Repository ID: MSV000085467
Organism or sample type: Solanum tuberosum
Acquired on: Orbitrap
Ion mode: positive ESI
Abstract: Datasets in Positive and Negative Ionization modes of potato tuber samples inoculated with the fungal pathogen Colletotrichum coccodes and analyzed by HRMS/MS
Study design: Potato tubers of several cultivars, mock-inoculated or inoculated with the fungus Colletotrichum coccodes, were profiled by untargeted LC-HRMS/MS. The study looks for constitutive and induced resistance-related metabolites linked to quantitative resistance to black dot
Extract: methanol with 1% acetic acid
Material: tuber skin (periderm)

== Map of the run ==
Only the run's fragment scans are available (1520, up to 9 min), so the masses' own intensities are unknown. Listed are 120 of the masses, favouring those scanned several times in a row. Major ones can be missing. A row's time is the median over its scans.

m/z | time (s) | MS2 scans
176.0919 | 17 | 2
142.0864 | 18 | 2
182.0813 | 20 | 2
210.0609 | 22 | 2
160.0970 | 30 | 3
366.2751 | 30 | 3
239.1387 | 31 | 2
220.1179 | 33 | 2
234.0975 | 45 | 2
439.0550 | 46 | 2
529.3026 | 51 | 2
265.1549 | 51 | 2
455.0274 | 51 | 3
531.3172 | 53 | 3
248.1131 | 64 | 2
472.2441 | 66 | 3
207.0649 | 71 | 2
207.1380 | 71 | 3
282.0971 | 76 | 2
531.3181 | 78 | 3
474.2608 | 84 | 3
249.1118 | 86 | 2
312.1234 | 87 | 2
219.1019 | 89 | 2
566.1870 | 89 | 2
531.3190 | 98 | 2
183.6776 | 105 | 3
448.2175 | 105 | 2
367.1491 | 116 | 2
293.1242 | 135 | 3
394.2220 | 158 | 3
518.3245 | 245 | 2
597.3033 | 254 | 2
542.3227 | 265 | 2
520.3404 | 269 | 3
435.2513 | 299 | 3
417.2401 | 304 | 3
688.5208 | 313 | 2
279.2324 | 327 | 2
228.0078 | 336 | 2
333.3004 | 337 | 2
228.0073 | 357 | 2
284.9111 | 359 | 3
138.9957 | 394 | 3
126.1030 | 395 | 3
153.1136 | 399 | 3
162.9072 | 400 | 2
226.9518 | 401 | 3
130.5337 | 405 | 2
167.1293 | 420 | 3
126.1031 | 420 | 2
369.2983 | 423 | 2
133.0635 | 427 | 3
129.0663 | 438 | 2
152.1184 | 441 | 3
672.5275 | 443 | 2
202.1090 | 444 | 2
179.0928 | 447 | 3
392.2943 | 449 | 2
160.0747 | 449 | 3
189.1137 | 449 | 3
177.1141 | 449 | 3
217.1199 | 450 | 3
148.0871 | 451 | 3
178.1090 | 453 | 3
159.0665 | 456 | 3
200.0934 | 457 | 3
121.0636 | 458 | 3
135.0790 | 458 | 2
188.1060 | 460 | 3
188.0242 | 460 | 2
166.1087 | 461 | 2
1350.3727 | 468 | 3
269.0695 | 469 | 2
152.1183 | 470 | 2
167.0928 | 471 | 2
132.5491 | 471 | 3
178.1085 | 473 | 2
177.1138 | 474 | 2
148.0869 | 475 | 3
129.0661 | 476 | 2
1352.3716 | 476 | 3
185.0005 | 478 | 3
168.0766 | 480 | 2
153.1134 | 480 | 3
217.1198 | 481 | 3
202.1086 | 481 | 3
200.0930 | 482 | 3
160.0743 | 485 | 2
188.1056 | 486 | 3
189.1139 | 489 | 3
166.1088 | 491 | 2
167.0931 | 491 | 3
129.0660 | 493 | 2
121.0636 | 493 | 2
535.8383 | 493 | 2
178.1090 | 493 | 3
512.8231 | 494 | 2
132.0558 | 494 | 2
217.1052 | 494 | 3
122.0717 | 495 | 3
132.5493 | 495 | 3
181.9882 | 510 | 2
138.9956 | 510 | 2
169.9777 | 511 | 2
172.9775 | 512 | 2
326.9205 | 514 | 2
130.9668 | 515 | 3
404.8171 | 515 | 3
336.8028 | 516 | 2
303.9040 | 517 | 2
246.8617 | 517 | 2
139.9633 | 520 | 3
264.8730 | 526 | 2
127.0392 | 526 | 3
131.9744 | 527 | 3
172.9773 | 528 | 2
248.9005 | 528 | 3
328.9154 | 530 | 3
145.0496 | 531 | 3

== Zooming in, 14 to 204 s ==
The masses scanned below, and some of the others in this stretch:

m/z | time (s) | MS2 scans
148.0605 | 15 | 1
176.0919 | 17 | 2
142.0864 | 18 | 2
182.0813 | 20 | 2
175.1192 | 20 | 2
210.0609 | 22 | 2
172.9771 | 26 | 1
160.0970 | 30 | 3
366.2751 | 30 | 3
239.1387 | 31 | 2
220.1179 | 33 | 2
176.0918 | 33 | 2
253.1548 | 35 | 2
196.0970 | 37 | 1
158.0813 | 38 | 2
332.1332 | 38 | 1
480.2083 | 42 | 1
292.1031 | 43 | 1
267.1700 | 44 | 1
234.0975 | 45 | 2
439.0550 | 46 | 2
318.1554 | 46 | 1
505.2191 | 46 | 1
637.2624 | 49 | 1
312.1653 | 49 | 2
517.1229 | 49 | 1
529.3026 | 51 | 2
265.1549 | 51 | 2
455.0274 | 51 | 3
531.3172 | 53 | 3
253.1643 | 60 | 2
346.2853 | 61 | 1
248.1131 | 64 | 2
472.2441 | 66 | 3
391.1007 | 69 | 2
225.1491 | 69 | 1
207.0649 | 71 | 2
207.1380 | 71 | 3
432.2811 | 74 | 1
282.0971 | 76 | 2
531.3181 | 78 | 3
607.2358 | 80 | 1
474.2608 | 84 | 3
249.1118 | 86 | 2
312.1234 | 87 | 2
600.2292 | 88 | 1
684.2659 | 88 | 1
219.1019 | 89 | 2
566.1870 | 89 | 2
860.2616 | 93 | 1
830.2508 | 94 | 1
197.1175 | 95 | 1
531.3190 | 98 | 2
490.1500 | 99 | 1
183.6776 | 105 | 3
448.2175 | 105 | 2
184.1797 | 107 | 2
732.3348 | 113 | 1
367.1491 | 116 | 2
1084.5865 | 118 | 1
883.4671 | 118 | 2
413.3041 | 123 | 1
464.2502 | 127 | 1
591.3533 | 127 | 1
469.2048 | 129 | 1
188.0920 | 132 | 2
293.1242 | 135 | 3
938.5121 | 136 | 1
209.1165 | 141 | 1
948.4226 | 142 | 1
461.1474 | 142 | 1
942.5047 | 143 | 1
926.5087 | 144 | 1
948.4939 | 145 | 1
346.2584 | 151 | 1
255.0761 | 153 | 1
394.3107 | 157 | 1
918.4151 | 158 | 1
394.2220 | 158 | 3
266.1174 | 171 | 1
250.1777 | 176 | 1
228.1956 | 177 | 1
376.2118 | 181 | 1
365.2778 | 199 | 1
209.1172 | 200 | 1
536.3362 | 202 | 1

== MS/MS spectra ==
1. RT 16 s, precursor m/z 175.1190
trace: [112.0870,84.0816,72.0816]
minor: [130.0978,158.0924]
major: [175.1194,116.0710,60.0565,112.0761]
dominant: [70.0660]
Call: Arginine, C6H14N4O2, [M+H]+, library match (level 2). SMILES N=C(N)NCCCC(N)C(=O)O.
Annotated peaks: 70.0660: C4H8N+; 72.0816: C4H10N+; 112.0870: C5H10N3+ loss of CH5NO2; 116.0710: C5H10NO2+ (*CCCC(N)C(=O)O); 130.0978: C5H12N3O+ loss of CH3NO; 158.0924: C6H12N3O2+ loss of NH3; 175.1194: C6H15N4O2+ precursor

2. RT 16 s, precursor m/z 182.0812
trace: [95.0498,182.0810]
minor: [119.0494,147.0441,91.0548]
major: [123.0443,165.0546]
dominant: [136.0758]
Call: Composition C9H12NO3+; not identified further. Class: Carboxylic acids and derivatives.
Annotated peaks: 91.0548: C7H7+ loss of C2H5NO3; 95.0498: C6H7O+ loss of C3H5NO2; 119.0494: C8H7O+ loss of CH5NO2; 123.0443: C7H7O2+ loss of C2H5NO; 136.0758: C8H10NO+ loss of CH2O2; 147.0441: C9H7O2+ loss of H2O + NH3; 165.0546: C9H9O3+ loss of NH3; 182.0810: C9H12NO3+ precursor

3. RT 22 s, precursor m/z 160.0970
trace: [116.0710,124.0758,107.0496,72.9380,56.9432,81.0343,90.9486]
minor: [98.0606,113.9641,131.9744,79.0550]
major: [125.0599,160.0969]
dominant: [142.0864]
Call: Composition C7H14NO3+; not identified further.
Annotated peaks: 79.0550: C6H7+; 98.0606: C5H8NO+ loss of C2H6O2; 107.0496: C7H7O+ loss of 2 H2O + NH3; 116.0710: C5H10NO2+ loss of C2H4O; 124.0758: C7H10NO+ loss of 2 H2O; 125.0599: C7H9O2+ loss of H2O + NH3; 142.0864: C7H12NO2+ loss of H2O; 160.0969: C7H14NO3+ precursor

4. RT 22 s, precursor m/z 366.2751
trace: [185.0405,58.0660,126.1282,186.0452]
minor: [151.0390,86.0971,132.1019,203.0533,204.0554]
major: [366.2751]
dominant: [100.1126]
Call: C20H36N3O3+; most likely C20H35N3O3 as [M+H]+. No structure assigned.
Candidates for C20H35N3O3 [M+H]+, with the chance of each: COc1cc(C(=O)N(CCCCN(C)C)CCCCN(C)C)ccc1O (in silico) 0.20; not listed 0.80
Annotated peaks: 86.0971: C5H12N+; 100.1126: C6H14N+; 132.1019: C6H14NO2+; 151.0390: C8H7O3+; 366.2751: C20H36N3O3+ precursor

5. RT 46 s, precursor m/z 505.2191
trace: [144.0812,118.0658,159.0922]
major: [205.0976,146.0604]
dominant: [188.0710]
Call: Fragments with one fitting formula: 144.0812 C10H10N+, 118.0658 C8H8N+. Tentative formulas, best first: C25H33N2O9+ 0.39; C26H37N2O4S2+ 0.16.

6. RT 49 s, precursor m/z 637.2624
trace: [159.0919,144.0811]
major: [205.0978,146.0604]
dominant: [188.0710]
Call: Tentative formulas, best first: C30H41N2O13+ 0.12.

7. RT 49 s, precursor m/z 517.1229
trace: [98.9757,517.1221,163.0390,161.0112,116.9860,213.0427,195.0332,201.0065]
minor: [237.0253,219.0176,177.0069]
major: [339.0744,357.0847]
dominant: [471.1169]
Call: Mass differences fit CH2O2 to 471.1169. Tentative formulas, best first: C21H26ClN2O11+ 0.18.

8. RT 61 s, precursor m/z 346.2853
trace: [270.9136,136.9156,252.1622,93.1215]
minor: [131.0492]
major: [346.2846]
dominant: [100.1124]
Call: Ion formula probably C21H36N3O+.
Annotated peaks: 100.1124: C6H14N+; 131.0492: C9H7O+; 346.2846: C21H36N3O+ precursor

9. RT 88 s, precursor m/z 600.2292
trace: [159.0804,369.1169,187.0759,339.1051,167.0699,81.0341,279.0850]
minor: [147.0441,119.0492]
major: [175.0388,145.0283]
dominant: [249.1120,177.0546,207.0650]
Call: C27H38NO14+; most likely C27H34O14 as [M+NH4]+. No structure assigned.
Annotated peaks: 81.0341: C5H5O+; 119.0492: C8H7O+; 145.0283: C9H5O2+; 147.0441: C9H7O2+; 159.0804: C11H11O+; 167.0699: C9H11O3+; 175.0388: C10H7O3+; 177.0546: C10H9O3+; 187.0759: C12H11O2+; 207.0650: C11H11O4+; 249.1120: C14H17O4+

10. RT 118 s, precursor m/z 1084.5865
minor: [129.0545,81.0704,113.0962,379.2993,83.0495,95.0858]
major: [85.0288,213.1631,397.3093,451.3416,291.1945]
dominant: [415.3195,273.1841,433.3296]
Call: C51H90NO23+; most likely C51H86O23 as [M+NH4]+. No structure assigned.

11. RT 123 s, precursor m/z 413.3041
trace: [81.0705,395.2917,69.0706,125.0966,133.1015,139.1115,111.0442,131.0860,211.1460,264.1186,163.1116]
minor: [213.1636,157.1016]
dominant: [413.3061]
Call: Ion formula probably C27H41O3+. Class: Steroids and steroid derivatives.
Candidates for C27H40O3 [M+H]+, with the chance of each: Calcipotriol, C=C1C(=CC=C2CCCC3(C)C2CCC3C(C)C=CC(O)C2CC2)CC(O)CC1O 0.32; not listed 0.68
Annotated peaks: 69.0706: C5H9+; 81.0705: C6H9+; 111.0442: C6H7O2+; 125.0966: C8H13O+; 131.0860: C10H11+; 133.1015: C10H13+; 139.1115: C9H15O+; 157.1016: C12H13+; 163.1116: C11H15O+; 213.1636: C16H21+; 413.3061: C27H41O3+ precursor

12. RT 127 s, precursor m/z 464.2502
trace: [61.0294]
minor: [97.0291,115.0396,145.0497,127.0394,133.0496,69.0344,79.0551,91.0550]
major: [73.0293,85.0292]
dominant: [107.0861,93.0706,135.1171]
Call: [M+NH4]+ of C21H34O10: CC1(C)C2CC=C(COC3OC(COC4OCC(O)(CO)C4O)C(O)C(O)C3O)C1C2, or an isomer much like it. Class: Prenol lipids.
Candidates for C21H34O10 [M+NH4]+, with the chance of each: CC1(C)C2CC=C(COC3OC(COC4OC(CO)C(O)C4O)C(O)C(O)C3O)C1C2 0.09; CC1(C)C2CC=C(COC3OC(COC4OCC(O)(CO)C4O)C(O)C(O)C3O)C1C2 0.09; CC1(C)C2C=C(COC3OC(COC4OCC(O)(CO)C4O)C(O)C(O)C3O)CC1C2 0.08; CC1(C)C2CC=C(COC3OC(COC4OCC(O)C(O)C4O)C(O)C(O)C3O)C1C2 0.05; not listed 0.69
Annotated peaks: 61.0294: C2H5O2+; 69.0344: C4H5O+; 73.0293: C3H5O2+; 79.0551: C6H7+; 85.0292: C4H5O2+; 91.0550: C7H7+; 93.0706: C7H9+; 97.0291: C5H5O2+; 107.0861: C8H11+; 115.0396: C5H7O3+; 127.0394: C6H7O3+; 133.0496: C5H9O4+; 135.1171: C10H15+; 145.0497: C6H9O4+

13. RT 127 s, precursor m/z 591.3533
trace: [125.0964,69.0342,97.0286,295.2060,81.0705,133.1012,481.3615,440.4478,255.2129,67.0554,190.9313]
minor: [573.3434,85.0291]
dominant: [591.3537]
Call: Ion formula probably C33H51O9+.
Candidates for C33H50O9 [M+H]+, with the chance of each: C=C(CCC1=C(C)C2C(CC3C4CC=C5CC(O)CC(O)C5(C)C4CCC32C)O1)COC1OC(CO)C(O)C(O)C1O 0.09; CC1CCC2C(C)C(CC(=O)CC3OC4OC5(C)CCC6C(C)CCC(C3C)C46OO5)OC3OC4(C)CCC1C32OO4 0.03; not listed 0.88
Annotated peaks: 69.0342: C4H5O+; 81.0705: C6H9+; 85.0291: C4H5O2+; 97.0286: C5H5O2+; 125.0964: C8H13O+; 133.1012: C10H13+; 295.2060: C21H27O+; 573.3434: C33H49O8+ loss of H2O; 591.3537: C33H51O9+ precursor

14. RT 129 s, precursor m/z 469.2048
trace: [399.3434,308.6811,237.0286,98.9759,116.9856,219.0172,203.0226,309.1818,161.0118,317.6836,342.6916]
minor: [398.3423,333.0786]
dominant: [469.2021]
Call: Comes out with scan 12, and the two masses fit one molecule, C21H34O10, as [M+NH4]+ there and [M+Na]+ here. Without that clue: Unassigned.

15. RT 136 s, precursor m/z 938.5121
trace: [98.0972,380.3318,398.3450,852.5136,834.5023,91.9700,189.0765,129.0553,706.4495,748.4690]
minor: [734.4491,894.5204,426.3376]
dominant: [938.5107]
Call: Mass differences fit CO2 to 894.5204, C3H2O3 to 852.5136. Fragments with one fitting formula: 129.0553 C6H9O3+, 98.0972 C6H12N+.

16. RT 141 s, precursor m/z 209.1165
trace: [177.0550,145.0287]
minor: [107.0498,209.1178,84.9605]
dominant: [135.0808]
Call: Composition C12H17O3+; not identified further. This scan alone may not settle the call.
Annotated peaks: 107.0498: C7H7O+; 135.0808: C9H11O+ loss of C3H6O2; 209.1178: C12H17O3+ precursor

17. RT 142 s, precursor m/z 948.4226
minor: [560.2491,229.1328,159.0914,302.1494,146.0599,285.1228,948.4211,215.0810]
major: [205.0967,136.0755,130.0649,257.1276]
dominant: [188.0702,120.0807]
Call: C49H58N9O11+; most likely C49H57N9O11 as [M+H]+. No structure assigned.
Annotated peaks: 120.0807: C8H10N+; 130.0649: C9H8N+; 136.0755: C8H10NO+; 146.0599: C9H8NO+; 159.0914: C10H11N2+; 188.0702: C11H10NO2+; 229.1328: C12H15N5+•; 948.4211: C49H58N9O11+ precursor

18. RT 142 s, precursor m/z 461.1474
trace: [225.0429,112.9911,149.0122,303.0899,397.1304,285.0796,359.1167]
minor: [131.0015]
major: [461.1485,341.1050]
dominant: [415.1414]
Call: Mass differences fit CH2O2 to 415.1414. Tentative formulas, best first: C23H26ClN2O6+ 0.17.

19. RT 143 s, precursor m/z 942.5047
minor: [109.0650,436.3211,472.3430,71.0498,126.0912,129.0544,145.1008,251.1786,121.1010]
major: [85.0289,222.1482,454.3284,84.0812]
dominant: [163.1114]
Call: Fragments with one fitting formula: 145.1008 C11H13+, 121.1010 C9H13+, 109.0650 C7H9O+, 85.0289 C4H5O2+, 84.0812 C5H10N+, 71.0498 C4H7O+. Often a marker: 84.0812 (lysine or pipecolate immonium); isomers are possible.

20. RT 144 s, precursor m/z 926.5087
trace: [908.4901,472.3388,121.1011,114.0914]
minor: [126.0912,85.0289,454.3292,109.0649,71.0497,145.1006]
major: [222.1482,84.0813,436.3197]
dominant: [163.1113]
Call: C47H76NO17+; most likely C47H75NO17 as [M+H]+. No structure assigned. Class: Steroids and steroid derivatives.
Annotated peaks: 71.0497: C4H7O+; 84.0813: C5H10N+; 85.0289: C4H5O2+; 109.0649: C7H9O+; 114.0914: C6H12NO+; 121.1011: C9H13+; 126.0912: C7H12NO+; 145.1006: C11H13+; 163.1113: C11H15O+; 436.3197: C26H44O5+•; 454.3292: C26H46O6+•

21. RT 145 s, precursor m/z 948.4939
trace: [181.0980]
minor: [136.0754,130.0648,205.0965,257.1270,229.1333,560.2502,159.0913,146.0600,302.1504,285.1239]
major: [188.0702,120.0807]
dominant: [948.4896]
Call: Appears at about the same time as scan 20, and the two masses fit one molecule, C47H75NO17, as [M+H]+ there and [M+Na]+ here. So this ion is probably C47H75NNaO17+.
Annotated peaks: 120.0807: C8H10N+; 130.0648: C9H8N+; 136.0754: C8H10NO+; 146.0600: C9H8NO+; 188.0702: C11H10NO2+; 257.1270: C12H19NO5+•; 302.1504: C16H23NaO4+•; 948.4896: C47H75NNaO17+ precursor

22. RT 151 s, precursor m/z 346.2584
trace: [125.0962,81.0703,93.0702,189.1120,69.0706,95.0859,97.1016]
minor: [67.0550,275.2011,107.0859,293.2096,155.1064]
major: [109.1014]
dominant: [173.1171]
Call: C18H36NO5+; most likely C18H32O5 as [M+NH4]+. No structure assigned. Class: Fatty Acyls.
Annotated peaks: 67.0550: C5H7+; 69.0706: C5H9+; 81.0703: C6H9+; 93.0702: C7H9+; 95.0859: C7H11+; 97.1016: C7H13+; 107.0859: C8H11+; 109.1014: C8H13+; 125.0962: C8H13O+; 155.1064: C9H15O2+; 173.1171: C9H17O3+; 189.1120: C9H17O4+; 275.2011: C18H27O2+

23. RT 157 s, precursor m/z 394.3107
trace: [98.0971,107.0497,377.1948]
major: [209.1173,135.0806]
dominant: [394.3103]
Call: Fragments with one fitting formula: 107.0497 C7H7O+, 98.0971 C6H12N+.

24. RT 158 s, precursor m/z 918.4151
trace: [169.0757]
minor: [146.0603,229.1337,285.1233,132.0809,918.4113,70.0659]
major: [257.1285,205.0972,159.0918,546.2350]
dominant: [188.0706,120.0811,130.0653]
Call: C48H56N9O10+; most likely C48H55N9O10 as [M+H]+. No structure assigned.
Annotated peaks: 70.0659: C4H8N+; 120.0811: C8H10N+; 130.0653: C9H8N+; 132.0809: C9H10N+; 146.0603: C9H8NO+; 159.0918: C10H11N2+; 169.0757: C11H9N2+; 188.0706: C11H10NO2+; 205.0972: C11H13N2O2+; 229.1337: C14H17N2O+; 257.1285: C15H17N2O2+; 285.1233: C16H17N2O3+; 918.4113: C48H56N9O10+ precursor

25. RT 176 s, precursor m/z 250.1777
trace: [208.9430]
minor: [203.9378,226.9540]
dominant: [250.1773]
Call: Reads as inorganic or metal-containing ion.

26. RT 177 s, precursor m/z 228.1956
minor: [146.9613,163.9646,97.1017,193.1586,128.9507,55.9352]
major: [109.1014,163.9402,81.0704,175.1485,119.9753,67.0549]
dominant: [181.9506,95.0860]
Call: Composition C13H26NO2+; not identified further. This scan alone may not settle the call.

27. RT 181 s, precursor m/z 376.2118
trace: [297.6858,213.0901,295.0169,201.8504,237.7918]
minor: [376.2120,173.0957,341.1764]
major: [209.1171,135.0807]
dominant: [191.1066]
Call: [M+NH4]+ of C21H26O5, probably Bisphenol A (2,3-dihydroxypropyl) glycidyl ether, CC(C)(c1ccc(OCC(O)CO)cc1)c1ccc(OCC2CO2)cc1. Class: Benzene and substituted derivatives.
Candidates for C21H26O5 [M+NH4]+, with the chance of each: Bisphenol A (2,3-dihydroxypropyl) glycidyl ether, CC(C)(c1ccc(OCC(O)CO)cc1)c1ccc(OCC2CO2)cc1 0.87; not listed 0.13
Annotated peaks: 135.0807: C9H11O+; 173.0957: C12H13O+; 191.1066: C12H15O2+ (*C(C)(C)c1ccc(OCC2CO2)cc1); 209.1171: C12H17O3+ (*C(C)(C)c1ccc(OCC(O)CO)cc1); 341.1764: C21H25O4+ loss of H2O + NH3; 376.2120: C21H30NO5+ precursor

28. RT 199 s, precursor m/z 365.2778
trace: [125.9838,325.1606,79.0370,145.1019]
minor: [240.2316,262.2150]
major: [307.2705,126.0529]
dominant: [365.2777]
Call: Composition C19H38N2NaO3+; not identified further. Class: Carboxylic acids and derivatives.
Annotated peaks: 126.0529: C4H9NNaO2+; 145.1019: C11H13+; 240.2316: C15H30NO+; 262.2150: C15H29NNaO+; 365.2777: C19H38N2NaO3+ precursor

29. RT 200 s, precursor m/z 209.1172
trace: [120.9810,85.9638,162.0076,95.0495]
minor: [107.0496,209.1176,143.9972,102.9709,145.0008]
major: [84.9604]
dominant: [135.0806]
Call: Ion formula probably C12H17O3+. This spectrum alone may not be enough to confirm it.
Annotated peaks: 107.0496: C7H7O+; 135.0806: C9H11O+ loss of C3H6O2; 209.1176: C12H17O3+ precursor

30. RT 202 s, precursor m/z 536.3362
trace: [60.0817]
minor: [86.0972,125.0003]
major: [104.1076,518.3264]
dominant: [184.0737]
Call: A weak lead: LPC 18:2;O, C26H50NO8P, [M+H]+.
Annotated peaks: 60.0817: C3H10N+; 86.0972: C5H12N+; 104.1076: C5H14NO+; 125.0003: C2H6O4P+; 184.0737: C5H15NO4P+; 518.3264: C26H49NO7P+ loss of H2O

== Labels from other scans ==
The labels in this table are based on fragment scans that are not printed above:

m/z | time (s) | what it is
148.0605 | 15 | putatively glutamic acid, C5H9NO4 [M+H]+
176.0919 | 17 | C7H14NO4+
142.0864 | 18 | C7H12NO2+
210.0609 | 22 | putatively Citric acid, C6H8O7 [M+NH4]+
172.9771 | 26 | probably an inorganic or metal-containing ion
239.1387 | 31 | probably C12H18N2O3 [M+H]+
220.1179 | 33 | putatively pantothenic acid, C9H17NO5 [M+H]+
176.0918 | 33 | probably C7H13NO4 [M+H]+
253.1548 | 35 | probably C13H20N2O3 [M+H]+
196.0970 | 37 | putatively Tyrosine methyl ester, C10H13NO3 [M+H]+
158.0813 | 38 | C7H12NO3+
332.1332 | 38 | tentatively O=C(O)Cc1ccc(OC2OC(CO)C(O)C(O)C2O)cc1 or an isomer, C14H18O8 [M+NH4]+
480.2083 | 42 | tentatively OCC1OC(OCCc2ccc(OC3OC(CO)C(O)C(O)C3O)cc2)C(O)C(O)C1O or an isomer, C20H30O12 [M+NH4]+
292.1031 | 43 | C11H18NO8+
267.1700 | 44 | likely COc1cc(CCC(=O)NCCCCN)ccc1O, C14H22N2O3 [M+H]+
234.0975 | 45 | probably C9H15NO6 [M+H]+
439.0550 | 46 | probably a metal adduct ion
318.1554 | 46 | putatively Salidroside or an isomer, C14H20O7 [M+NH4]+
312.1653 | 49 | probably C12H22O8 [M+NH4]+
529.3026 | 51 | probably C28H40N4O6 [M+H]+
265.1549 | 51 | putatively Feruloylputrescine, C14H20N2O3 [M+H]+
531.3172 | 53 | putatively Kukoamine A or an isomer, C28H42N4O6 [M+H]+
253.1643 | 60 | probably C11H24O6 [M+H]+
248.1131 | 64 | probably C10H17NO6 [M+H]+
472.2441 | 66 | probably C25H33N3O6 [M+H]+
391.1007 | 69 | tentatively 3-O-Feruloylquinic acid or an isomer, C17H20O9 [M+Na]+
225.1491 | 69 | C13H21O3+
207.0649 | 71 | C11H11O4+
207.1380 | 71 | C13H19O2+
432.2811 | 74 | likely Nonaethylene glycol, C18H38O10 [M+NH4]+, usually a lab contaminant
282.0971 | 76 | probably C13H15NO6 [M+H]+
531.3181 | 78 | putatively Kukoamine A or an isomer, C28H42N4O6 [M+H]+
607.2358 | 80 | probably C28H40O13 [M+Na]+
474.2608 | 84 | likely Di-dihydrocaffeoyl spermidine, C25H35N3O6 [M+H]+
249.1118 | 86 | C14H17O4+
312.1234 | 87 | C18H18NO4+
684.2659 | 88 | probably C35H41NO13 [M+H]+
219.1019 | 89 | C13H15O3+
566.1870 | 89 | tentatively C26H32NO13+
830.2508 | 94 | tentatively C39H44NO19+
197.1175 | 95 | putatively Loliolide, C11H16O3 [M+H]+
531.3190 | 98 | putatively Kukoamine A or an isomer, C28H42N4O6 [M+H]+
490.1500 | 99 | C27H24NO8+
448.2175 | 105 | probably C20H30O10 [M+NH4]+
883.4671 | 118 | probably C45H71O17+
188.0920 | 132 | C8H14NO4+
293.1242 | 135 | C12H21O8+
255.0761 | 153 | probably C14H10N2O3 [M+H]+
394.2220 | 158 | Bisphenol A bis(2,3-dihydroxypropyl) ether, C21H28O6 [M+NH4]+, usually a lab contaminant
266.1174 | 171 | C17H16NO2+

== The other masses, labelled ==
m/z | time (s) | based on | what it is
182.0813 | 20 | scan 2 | C9H12NO3+
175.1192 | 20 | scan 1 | putatively Arginine, C6H14N4O2 [M+H]+
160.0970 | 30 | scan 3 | C7H14NO3+
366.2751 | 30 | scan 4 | probably C20H35N3O3 [M+H]+
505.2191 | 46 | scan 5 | no label
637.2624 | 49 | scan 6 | no label
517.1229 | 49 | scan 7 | no label
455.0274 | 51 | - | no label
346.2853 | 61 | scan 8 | tentatively C21H36N3O+
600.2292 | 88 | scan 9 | probably C27H34O14 [M+NH4]+
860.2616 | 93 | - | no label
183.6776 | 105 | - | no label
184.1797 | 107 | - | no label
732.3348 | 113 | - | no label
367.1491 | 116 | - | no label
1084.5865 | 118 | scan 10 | probably C51H86O23 [M+NH4]+
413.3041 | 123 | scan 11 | tentatively C27H41O3+
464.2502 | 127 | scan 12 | CC1(C)C2CC=C(COC3OC(COC4OCC(O)(CO)C4O)C(O)C(O)C3O)C1C2 or an isomer, C21H34O10 [M+NH4]+
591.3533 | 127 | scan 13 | tentatively C33H51O9+
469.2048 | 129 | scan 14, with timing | probably [M+Na]+ of the molecule that gives 464.2502 (C21H34O10)
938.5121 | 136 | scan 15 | no label
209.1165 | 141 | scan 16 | probably C12H17O3+
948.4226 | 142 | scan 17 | probably C49H57N9O11 [M+H]+
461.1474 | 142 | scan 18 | no label
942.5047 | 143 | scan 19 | no label
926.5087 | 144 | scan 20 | probably C47H75NO17 [M+H]+
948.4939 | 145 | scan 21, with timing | probably [M+Na]+ of the molecule that gives 926.5087 (C47H75NO17)
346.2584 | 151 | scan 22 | probably C18H32O5 [M+NH4]+
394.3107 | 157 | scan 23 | no label
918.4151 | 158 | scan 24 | probably C48H55N9O10 [M+H]+
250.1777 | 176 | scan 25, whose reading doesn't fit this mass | no label
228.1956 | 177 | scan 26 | probably C13H26NO2+
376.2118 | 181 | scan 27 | likely Bisphenol A (2,3-dihydroxypropyl) glycidyl ether, C21H26O5 [M+NH4]+, usually a lab contaminant
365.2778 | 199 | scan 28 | C19H38N2NaO3+
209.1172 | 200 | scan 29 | tentatively C12H17O3+
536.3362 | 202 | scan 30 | tentatively LPC 18:2;O, C26H50NO8P [M+H]+

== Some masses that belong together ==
- At 127 s, 2 masses probably come from one molecule, CC1(C)C2CC=C(COC3OC(COC4OCC(O)(CO)C4O)C(O)C(O)C3O)C1C2 or an isomer (C21H34O10): 464.2502 [M+NH4]+ and 469.2048 [M+Na]+.
- At 144 s, 2 masses probably come from one molecule, C47H75NO17: 926.5087 [M+H]+ and 948.4939 [M+Na]+.